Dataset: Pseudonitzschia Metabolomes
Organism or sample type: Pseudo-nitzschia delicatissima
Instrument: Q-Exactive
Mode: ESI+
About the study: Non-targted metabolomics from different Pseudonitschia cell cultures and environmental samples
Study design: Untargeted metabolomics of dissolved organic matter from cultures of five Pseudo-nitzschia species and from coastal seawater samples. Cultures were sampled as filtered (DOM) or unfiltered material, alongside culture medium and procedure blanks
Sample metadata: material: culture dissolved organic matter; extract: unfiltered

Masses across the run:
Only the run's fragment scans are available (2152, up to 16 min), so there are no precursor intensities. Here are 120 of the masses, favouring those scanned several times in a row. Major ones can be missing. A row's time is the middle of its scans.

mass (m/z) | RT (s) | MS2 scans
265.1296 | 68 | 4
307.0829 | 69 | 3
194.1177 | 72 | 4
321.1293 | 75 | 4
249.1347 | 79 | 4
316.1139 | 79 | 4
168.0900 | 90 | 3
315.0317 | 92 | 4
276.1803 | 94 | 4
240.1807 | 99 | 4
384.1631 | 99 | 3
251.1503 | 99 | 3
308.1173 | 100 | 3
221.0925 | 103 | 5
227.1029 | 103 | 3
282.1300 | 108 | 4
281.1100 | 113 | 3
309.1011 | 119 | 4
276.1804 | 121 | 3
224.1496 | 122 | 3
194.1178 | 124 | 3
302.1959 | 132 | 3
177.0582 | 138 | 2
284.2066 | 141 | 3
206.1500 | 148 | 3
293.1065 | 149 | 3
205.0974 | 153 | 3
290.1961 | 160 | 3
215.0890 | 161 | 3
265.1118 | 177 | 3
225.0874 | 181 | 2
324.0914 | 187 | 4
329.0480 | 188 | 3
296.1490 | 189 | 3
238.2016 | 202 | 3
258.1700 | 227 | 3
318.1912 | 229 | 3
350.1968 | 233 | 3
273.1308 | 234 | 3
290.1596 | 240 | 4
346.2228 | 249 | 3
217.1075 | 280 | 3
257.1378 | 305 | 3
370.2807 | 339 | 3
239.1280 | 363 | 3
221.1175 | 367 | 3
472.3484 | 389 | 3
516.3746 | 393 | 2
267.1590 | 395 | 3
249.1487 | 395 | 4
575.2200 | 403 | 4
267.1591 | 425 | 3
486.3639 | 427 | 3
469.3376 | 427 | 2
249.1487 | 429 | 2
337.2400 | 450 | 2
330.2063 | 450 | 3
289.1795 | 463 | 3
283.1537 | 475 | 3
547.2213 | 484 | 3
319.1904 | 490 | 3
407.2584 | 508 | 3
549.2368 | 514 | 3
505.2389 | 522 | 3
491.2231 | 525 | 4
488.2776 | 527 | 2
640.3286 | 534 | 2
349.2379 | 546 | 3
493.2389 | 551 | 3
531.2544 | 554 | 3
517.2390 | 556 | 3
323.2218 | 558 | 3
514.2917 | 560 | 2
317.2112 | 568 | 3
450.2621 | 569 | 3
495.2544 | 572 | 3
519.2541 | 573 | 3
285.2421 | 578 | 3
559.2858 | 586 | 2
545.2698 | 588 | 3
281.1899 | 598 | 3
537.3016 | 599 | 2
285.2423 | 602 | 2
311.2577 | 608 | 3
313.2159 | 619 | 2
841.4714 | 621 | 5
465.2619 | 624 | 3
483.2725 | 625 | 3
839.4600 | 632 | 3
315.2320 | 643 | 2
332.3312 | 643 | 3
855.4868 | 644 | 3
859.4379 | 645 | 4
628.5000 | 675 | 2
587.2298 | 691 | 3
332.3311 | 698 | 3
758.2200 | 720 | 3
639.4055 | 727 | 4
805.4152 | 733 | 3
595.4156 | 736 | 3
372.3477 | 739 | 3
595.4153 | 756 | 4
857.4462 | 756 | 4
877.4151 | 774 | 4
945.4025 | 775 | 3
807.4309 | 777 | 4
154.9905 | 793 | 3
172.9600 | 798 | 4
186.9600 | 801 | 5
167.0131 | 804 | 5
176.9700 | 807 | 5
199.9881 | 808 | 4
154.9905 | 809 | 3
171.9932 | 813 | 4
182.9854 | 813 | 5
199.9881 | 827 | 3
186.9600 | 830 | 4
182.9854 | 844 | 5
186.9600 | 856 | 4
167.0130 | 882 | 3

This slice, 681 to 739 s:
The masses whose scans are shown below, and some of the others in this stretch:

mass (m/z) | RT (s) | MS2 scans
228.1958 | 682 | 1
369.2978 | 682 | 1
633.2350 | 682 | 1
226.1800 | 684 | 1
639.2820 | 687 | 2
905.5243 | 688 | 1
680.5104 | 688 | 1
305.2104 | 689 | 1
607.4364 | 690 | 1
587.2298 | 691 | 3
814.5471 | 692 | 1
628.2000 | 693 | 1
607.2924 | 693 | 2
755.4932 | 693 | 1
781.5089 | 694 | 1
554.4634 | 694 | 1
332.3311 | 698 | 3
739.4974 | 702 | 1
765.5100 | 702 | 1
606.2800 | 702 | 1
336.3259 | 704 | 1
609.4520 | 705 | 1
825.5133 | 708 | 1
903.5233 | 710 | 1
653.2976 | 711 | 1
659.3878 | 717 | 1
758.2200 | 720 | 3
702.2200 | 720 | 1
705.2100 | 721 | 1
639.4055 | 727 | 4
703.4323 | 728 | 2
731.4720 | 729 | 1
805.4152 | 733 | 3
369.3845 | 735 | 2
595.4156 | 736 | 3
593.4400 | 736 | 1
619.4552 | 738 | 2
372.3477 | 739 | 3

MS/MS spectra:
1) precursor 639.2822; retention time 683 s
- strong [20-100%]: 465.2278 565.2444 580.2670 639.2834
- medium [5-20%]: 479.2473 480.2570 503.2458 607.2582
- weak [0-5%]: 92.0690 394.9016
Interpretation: Ion formula probably C36H39N4O7+. Confidence 0.61.
Annotated peaks: 639.2834 = C36H39N4O7+ precursor; 607.2582 = C35H35N4O6+ loss of CH4O; 580.2670 = C34H36N4O5+•; 565.2444 = C33H33N4O5+ loss of C3H6O2; 503.2458 = C32H31N4O2+; 479.2473 = C35H31N2+

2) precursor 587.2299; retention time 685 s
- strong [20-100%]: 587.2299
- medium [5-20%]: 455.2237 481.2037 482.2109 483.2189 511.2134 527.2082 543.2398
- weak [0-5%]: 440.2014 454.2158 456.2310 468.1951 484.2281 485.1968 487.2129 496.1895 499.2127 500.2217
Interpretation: C35H31N4O5+; most likely C35H30N4O5 as [M+H]+. No structure assigned. Confidence 0.74. Class: Tetrapyrroles and derivatives.
Chance of each structure for C35H30N4O5 [M+H]+: C=CC1=C(C)c2cc3[nH]c(c(C=CC(=O)O)c3C)c3c4nc(cc5[nH]c(cc1n2)c(C)c5C=C)C(C)=C4C(=O)C3C(=O)OC, p=44%; other, p=56%
Annotated peaks: 587.2299 = C35H31N4O5+ precursor; 543.2398 = C34H31N4O3+ loss of CO2; 527.2082 = C33H27N4O3+ loss of C2H4O2; 511.2134 = C33H27N4O2+ loss of C2H4O3; 500.2217 = C34H30NO3+ loss of CHN3O2; 499.2127 = C32H27N4O2+ loss of C3H4O3; 487.2129 = C31H27N4O2+; 485.1968 = C31H25N4O2+; 484.2281 = C34H30NO2+; 481.2037 = C32H25N4O+; 456.2310 = C31H28N4+•; 440.2014 = C32H26NO+

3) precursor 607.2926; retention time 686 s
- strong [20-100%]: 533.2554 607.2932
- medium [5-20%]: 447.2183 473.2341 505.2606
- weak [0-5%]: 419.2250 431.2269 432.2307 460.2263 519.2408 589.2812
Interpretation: C36H39N4O5+; most likely C36H38N4O5 as [M+H]+. No structure assigned. Confidence 0.98. Class: Tetrapyrroles and derivatives.
Chance of each structure for C36H38N4O5 [M+H]+: C=Cc1c(C)c2cc3[nH]c(c(C)c3C=C)c(=O)c3nc(cc4[nH]c(cc1[nH]2)c(C)c4CCC(=O)OC)C(CCC(=O)OC)=C3C, p=7%; C=Cc1c(C)c2cc3nc(cc4[nH]c(cc5nc(cc1[nH]2)C1(C)OC51C=C)c(C)c4CCC(=O)OC)C(CCC(=O)OC)=C3C, p=6%; C=Cc1c(C)c2cc3nc(cc4[nH]c(cc5nc(cc1[nH]2)C(C)=C5CC)c(C)c4C(=O)CC(=O)OC)C(CCC(=O)OC)=C3C (in silico), p=3%; other, p=84%
Annotated peaks: 607.2932 = C36H39N4O5+ precursor; 589.2812 = C36H37N4O4+ loss of H2O; 533.2554 = C33H33N4O3+ loss of C3H6O2; 505.2606 = C32H33N4O2+

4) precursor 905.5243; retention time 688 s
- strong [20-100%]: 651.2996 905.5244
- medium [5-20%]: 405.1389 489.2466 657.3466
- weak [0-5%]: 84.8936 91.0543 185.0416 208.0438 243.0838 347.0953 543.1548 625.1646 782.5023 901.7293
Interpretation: Ion formula probably C47H78NaO15+. Confidence 0.67.
Annotated peaks: 905.5244 = C47H78NaO15+ precursor; 489.2466 = C25H38NaO8+; 405.1389 = C17H25O11+; 347.0953 = C12H20NaO10+; 243.0838 = C9H16NaO6+; 185.0416 = C6H10NaO5+; 91.0543 = C7H7+

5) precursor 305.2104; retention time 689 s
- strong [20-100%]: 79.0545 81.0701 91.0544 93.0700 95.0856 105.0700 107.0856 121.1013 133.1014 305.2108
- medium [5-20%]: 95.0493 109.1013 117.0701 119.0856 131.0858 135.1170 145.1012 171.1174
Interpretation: The ion is C19H29O3+. Confidence 0.99.
Annotated peaks: 305.2108 = C19H29O3+ precursor; 171.1174 = C13H15+; 145.1012 = C11H13+; 135.1170 = C10H15+; 133.1014 = C10H13+; 131.0858 = C10H11+; 121.1013 = C9H13+; 119.0856 = C9H11+; 117.0701 = C9H9+; 109.1013 = C8H13+; 107.0856 = C8H11+; 105.0700 = C8H9+; 95.0856 = C7H11+; 95.0493 = C6H7O+; 93.0700 = C7H9+; 91.0544 = C7H7+; 81.0701 = C6H9+; 79.0545 = C6H7+

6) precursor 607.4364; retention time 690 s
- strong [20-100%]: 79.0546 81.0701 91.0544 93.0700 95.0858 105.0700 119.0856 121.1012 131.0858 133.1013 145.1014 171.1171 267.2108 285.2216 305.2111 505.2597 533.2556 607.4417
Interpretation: The ion is C39H59O5+. Confidence 0.96. Class: Glycerolipids.
Annotated peaks: 607.4417 = C39H59O5+ precursor; 305.2111 = C19H29O3+; 285.2216 = C20H29O+; 267.2108 = C20H27+; 171.1171 = C13H15+; 145.1014 = C11H13+; 133.1013 = C10H13+; 131.0858 = C10H11+; 121.1012 = C9H13+; 119.0856 = C9H11+; 105.0700 = C8H9+; 95.0858 = C7H11+; 93.0700 = C7H9+; 91.0544 = C7H7+; 81.0701 = C6H9+; 79.0546 = C6H7+

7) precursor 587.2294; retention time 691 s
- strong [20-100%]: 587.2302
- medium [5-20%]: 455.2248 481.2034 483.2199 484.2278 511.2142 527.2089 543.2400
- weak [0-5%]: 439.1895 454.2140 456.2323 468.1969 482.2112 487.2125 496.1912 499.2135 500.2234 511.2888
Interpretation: C35H31N4O5+; most likely C35H30N4O5 as [M+H]+. No structure assigned. Confidence 0.74. Class: Tetrapyrroles and derivatives.
Chance of each structure for C35H30N4O5 [M+H]+: C=CC1=C(C)c2cc3[nH]c(c(C=CC(=O)O)c3C)c3c4nc(cc5[nH]c(cc1n2)c(C)c5C=C)C(C)=C4C(=O)C3C(=O)OC, p=44%; other, p=56%
Annotated peaks: 587.2302 = C35H31N4O5+ precursor; 543.2400 = C34H31N4O3+ loss of CO2; 527.2089 = C33H27N4O3+ loss of C2H4O2; 511.2142 = C33H27N4O2+ loss of C2H4O3; 500.2234 = C34H30NO3+ loss of CHN3O2; 499.2135 = C32H27N4O2+ loss of C3H4O3; 496.1912 = C34H26NO3+ loss of CH5N3O2; 487.2125 = C31H27N4O2+; 484.2278 = C34H30NO2+; 482.2112 = C34H28NO2+; 468.1969 = C33H26NO2+; 456.2323 = C33H30NO+; 455.2248 = C31H27N4+

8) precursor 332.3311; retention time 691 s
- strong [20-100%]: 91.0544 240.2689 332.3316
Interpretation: Benzyl-dimethyl-tetradecylammonium, CCCCCCCCCCCCCC[N+](C)(C)Cc1ccccc1 or a close isomer (C23H42N, [M]+). Confidence 0.99. Class: Benzene and substituted derivatives.
Annotated peaks: 332.3316 = C23H42N+ precursor; 240.2689 = C16H34N+ loss of C7H8; 91.0544 = C7H7+

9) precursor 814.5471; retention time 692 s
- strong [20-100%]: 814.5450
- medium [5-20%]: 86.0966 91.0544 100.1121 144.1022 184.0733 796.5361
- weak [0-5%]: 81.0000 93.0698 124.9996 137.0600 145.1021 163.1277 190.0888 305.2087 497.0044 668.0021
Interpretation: Losses from the precursor: H2O to 796.5361. Low-mass fragments fit 144.1022 C7H14NO2+, 100.1121 C6H14N+, 93.0698 C7H9+, 91.0544 C7H7+, 86.0966 C5H12N+. No formula scored well. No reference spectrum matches.

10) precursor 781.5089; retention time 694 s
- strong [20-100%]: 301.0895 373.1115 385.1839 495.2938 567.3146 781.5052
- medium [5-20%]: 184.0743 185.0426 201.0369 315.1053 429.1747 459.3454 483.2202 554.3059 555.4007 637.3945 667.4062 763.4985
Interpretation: Losses from the precursor: H2O to 763.4985. No formula scored well. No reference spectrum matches.

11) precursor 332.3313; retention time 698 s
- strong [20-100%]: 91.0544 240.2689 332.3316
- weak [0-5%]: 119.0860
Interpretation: Benzyl-dimethyl-tetradecylammonium, CCCCCCCCCCCCCC[N+](C)(C)Cc1ccccc1 or a close isomer (C23H42N, [M]+). Confidence 0.99. Class: Benzene and substituted derivatives.
Annotated peaks: 332.3316 = C23H42N+ precursor; 240.2689 = C16H34N+ loss of C7H8; 91.0544 = C7H7+

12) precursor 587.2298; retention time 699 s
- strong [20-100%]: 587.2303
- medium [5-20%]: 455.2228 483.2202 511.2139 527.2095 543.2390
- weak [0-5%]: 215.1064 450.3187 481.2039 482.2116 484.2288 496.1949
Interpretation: C35H31N4O5+; most likely C35H30N4O5 as [M+H]+. No structure assigned. Confidence 0.73. Class: Tetrapyrroles and derivatives.
Chance of each structure for C35H30N4O5 [M+H]+: C=CC1=C(C)c2cc3[nH]c(c(C=CC(=O)O)c3C)c3c4nc(cc5[nH]c(cc1n2)c(C)c5C=C)C(C)=C4C(=O)C3C(=O)OC, p=44%; other, p=56%
Annotated peaks: 587.2303 = C35H31N4O5+ precursor; 543.2390 = C34H31N4O3+ loss of CO2; 527.2095 = C33H27N4O3+ loss of C2H4O2; 511.2139 = C33H27N4O2+ loss of C2H4O3; 484.2288 = C34H30NO2+; 482.2116 = C34H28NO2+; 481.2039 = C32H25N4O+; 215.1064 = C14H15O2+

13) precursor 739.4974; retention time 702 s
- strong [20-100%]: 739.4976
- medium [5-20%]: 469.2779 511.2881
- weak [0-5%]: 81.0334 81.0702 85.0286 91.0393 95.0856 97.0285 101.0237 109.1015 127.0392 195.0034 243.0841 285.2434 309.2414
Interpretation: Low-mass fragments fit 127.0392 C6H7O3+, 109.1015 C8H13+, 97.0285 C5H5O2+, 95.0856 C7H11+, 91.0393 C3H7O3+, 85.0286 C4H5O2+, 81.0702 C6H9+. Ranked ion formulas (unconfirmed): C39H72NaO11+, score 0.34. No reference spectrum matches.

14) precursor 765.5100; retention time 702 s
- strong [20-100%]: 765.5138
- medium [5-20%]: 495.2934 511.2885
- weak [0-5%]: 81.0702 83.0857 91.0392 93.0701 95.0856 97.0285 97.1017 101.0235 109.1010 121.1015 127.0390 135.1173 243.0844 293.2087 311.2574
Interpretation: Low-mass fragments fit 135.1173 C10H15+, 127.0390 C6H7O3+, 121.1015 C9H13+, 109.1010 C8H13+, 101.0235 C4H5O3+, 97.1017 C7H13+, 97.0285 C5H5O2+, 95.0856 C7H11+, 93.0701 C7H9+, 91.0392 C3H7O3+, 83.0857 C6H11+, 81.0702 C6H9+. No formula scored well. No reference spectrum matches.

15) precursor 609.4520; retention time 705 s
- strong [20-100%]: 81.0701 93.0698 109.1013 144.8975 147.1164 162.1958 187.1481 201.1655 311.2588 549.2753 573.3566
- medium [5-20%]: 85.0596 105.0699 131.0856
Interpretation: Low-mass fragments fit 147.1164 C11H15+, 131.0856 C10H11+, 109.1013 C8H13+, 105.0699 C8H9+, 93.0698 C7H9+, 81.0701 C6H9+. No formula scored well. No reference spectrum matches.

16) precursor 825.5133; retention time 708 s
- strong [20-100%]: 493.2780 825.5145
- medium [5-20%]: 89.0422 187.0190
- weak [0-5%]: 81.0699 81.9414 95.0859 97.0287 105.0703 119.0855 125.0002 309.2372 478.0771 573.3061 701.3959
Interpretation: Low-mass fragments fit 119.0855 C9H11+, 105.0703 C8H9+, 97.0287 C5H5O2+, 95.0859 C7H11+, 81.0699 C6H9+. No formula scored well. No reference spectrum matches.

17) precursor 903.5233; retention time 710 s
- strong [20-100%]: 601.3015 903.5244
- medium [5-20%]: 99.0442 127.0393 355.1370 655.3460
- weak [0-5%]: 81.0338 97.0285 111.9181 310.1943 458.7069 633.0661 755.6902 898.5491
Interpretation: Low-mass fragments fit 127.0393 C6H7O3+, 99.0442 C5H7O2+, 97.0285 C5H5O2+, 81.0338 C5H5O+. No formula scored well. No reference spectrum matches.

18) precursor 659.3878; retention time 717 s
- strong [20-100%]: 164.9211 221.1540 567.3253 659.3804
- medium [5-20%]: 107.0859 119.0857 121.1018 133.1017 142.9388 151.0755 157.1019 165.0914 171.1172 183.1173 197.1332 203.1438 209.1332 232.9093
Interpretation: Low-mass fragments fit 171.1172 C13H15+, 165.0914 C10H13O2+, 157.1019 C12H13+, 133.1017 C10H13+, 121.1018 C9H13+, 119.0857 C9H11+, 107.0859 C8H11+. No formula scored well. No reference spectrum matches.

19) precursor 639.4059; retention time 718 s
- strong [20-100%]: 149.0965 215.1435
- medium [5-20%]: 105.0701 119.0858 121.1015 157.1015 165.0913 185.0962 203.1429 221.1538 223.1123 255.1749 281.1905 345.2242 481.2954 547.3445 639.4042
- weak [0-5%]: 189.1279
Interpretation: Ion formula probably C42H55O5+. Confidence 0.58.
Annotated peaks: 639.4042 = C42H55O5+ precursor; 547.3445 = C35H47O5+ loss of C7H8; 481.2954 = C30H41O5+; 281.1905 = C20H25O+; 255.1749 = C18H23O+; 223.1123 = C16H15O+; 221.1538 = C14H21O2+; 215.1435 = C15H19O+; 203.1429 = C14H19O+; 189.1279 = C13H17O+; 185.0962 = C13H13O+; 165.0913 = C10H13O2+; 157.1015 = C12H13+; 149.0965 = C10H13O+; 121.1015 = C9H13+; 119.0858 = C9H11+; 105.0701 = C8H9+

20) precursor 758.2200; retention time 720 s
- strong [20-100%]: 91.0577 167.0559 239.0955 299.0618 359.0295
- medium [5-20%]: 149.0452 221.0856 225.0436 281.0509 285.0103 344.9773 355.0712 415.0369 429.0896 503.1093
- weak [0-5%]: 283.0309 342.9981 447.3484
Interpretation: Reads as siloxane background ion. Confidence 0.95.

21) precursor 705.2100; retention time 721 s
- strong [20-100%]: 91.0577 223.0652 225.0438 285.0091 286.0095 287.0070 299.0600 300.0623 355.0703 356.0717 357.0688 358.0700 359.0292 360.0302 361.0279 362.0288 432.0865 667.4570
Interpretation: No formula scored well. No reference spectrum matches.

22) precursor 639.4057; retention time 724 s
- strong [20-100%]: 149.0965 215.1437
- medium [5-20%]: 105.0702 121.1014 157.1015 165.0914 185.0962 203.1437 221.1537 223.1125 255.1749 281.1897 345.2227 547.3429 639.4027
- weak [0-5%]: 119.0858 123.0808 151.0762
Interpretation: Ion formula probably C42H55O5+. Confidence 0.58.
Annotated peaks: 639.4027 = C42H55O5+ precursor; 547.3429 = C35H47O5+ loss of C7H8; 345.2227 = C25H29O+; 281.1897 = C20H25O+; 255.1749 = C18H23O+; 223.1125 = C16H15O+; 221.1537 = C14H21O2+; 215.1437 = C15H19O+; 203.1437 = C14H19O+; 185.0962 = C13H13O+; 165.0914 = C10H13O2+; 157.1015 = C12H13+; 151.0762 = C9H11O2+; 149.0965 = C10H13O+; 123.0808 = C8H11O+; 121.1014 = C9H13+; 119.0858 = C9H11+; 105.0702 = C8H9+

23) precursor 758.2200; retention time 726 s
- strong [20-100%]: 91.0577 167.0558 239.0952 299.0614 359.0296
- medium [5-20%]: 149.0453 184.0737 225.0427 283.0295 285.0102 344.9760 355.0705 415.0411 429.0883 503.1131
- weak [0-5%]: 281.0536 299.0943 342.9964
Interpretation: Reads as siloxane background ion. Confidence 0.95.

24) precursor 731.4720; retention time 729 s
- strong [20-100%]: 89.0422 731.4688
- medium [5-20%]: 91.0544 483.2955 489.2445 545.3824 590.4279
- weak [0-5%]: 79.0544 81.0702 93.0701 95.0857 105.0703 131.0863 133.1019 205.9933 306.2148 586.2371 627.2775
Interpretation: Low-mass fragments fit 133.1019 C10H13+, 131.0863 C10H11+, 105.0703 C8H9+, 95.0857 C7H11+, 93.0701 C7H9+, 91.0544 C7H7+, 81.0702 C6H9+, 79.0544 C6H7+. No formula scored well. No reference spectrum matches.

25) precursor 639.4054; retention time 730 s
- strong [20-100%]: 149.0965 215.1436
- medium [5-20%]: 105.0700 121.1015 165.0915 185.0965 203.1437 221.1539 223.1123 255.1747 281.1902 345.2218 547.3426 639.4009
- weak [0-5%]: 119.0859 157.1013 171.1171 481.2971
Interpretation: Ion formula probably C42H55O5+. Confidence 0.58.
Annotated peaks: 639.4009 = C42H55O5+ precursor; 547.3426 = C35H47O5+ loss of C7H8; 481.2971 = C30H41O5+; 345.2218 = C25H29O+; 281.1902 = C20H25O+; 255.1747 = C18H23O+; 223.1123 = C16H15O+; 221.1539 = C14H21O2+; 215.1436 = C15H19O+; 203.1437 = C14H19O+; 185.0965 = C13H13O+; 171.1171 = C13H15+; 165.0915 = C10H13O2+; 157.1013 = C12H13+; 149.0965 = C10H13O+; 121.1015 = C9H13+; 119.0859 = C9H11+; 105.0700 = C8H9+

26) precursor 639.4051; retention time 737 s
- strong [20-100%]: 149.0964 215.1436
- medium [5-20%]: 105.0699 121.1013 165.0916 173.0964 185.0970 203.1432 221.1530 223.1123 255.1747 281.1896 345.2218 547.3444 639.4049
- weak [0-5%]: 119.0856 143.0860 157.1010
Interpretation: Ion formula probably C42H55O5+. Confidence 0.58.
Annotated peaks: 639.4049 = C42H55O5+ precursor; 547.3444 = C35H47O5+ loss of C7H8; 345.2218 = C25H29O+; 281.1896 = C20H25O+; 255.1747 = C18H23O+; 223.1123 = C16H15O+; 221.1530 = C14H21O2+; 215.1436 = C15H19O+; 203.1432 = C14H19O+; 185.0970 = C13H13O+; 173.0964 = C12H13O+; 165.0916 = C10H13O2+; 157.1010 = C12H13+; 149.0964 = C10H13O+; 143.0860 = C11H11+; 121.1013 = C9H13+; 119.0856 = C9H11+; 105.0699 = C8H9+

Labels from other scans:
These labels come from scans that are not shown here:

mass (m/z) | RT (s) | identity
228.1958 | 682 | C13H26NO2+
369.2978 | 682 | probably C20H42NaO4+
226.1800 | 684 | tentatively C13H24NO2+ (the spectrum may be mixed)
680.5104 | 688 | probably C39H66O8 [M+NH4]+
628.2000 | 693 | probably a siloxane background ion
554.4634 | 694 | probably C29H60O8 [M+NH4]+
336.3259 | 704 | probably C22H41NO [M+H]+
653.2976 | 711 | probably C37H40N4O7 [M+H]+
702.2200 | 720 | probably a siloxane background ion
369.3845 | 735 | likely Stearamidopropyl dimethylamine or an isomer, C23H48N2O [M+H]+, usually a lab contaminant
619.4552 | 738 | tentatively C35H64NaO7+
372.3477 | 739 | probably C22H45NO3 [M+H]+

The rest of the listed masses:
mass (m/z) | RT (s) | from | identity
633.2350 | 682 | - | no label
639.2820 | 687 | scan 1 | tentatively C36H39N4O7+
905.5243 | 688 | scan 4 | tentatively C47H78NaO15+
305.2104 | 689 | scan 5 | C19H29O3+
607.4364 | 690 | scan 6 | C39H59O5+
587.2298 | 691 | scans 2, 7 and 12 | probably C35H30N4O5 [M+H]+
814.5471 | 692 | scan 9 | no label
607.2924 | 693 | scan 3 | probably C36H38N4O5 [M+H]+
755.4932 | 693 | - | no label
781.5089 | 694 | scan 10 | no label
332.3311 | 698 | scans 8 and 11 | Benzyl-dimethyl-tetradecylammonium or an isomer, C23H42N [M]+, usually a lab contaminant
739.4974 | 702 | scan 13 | no label
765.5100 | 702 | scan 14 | no label
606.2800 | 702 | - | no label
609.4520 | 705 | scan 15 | no label
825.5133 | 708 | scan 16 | no label
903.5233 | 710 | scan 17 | no label
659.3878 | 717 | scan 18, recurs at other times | no label (perhaps background, or a peak's tail)
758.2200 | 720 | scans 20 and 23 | probably a siloxane background ion
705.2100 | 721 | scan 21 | no label
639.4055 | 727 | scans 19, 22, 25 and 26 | tentatively C42H55O5+
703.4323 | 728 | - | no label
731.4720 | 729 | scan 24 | no label
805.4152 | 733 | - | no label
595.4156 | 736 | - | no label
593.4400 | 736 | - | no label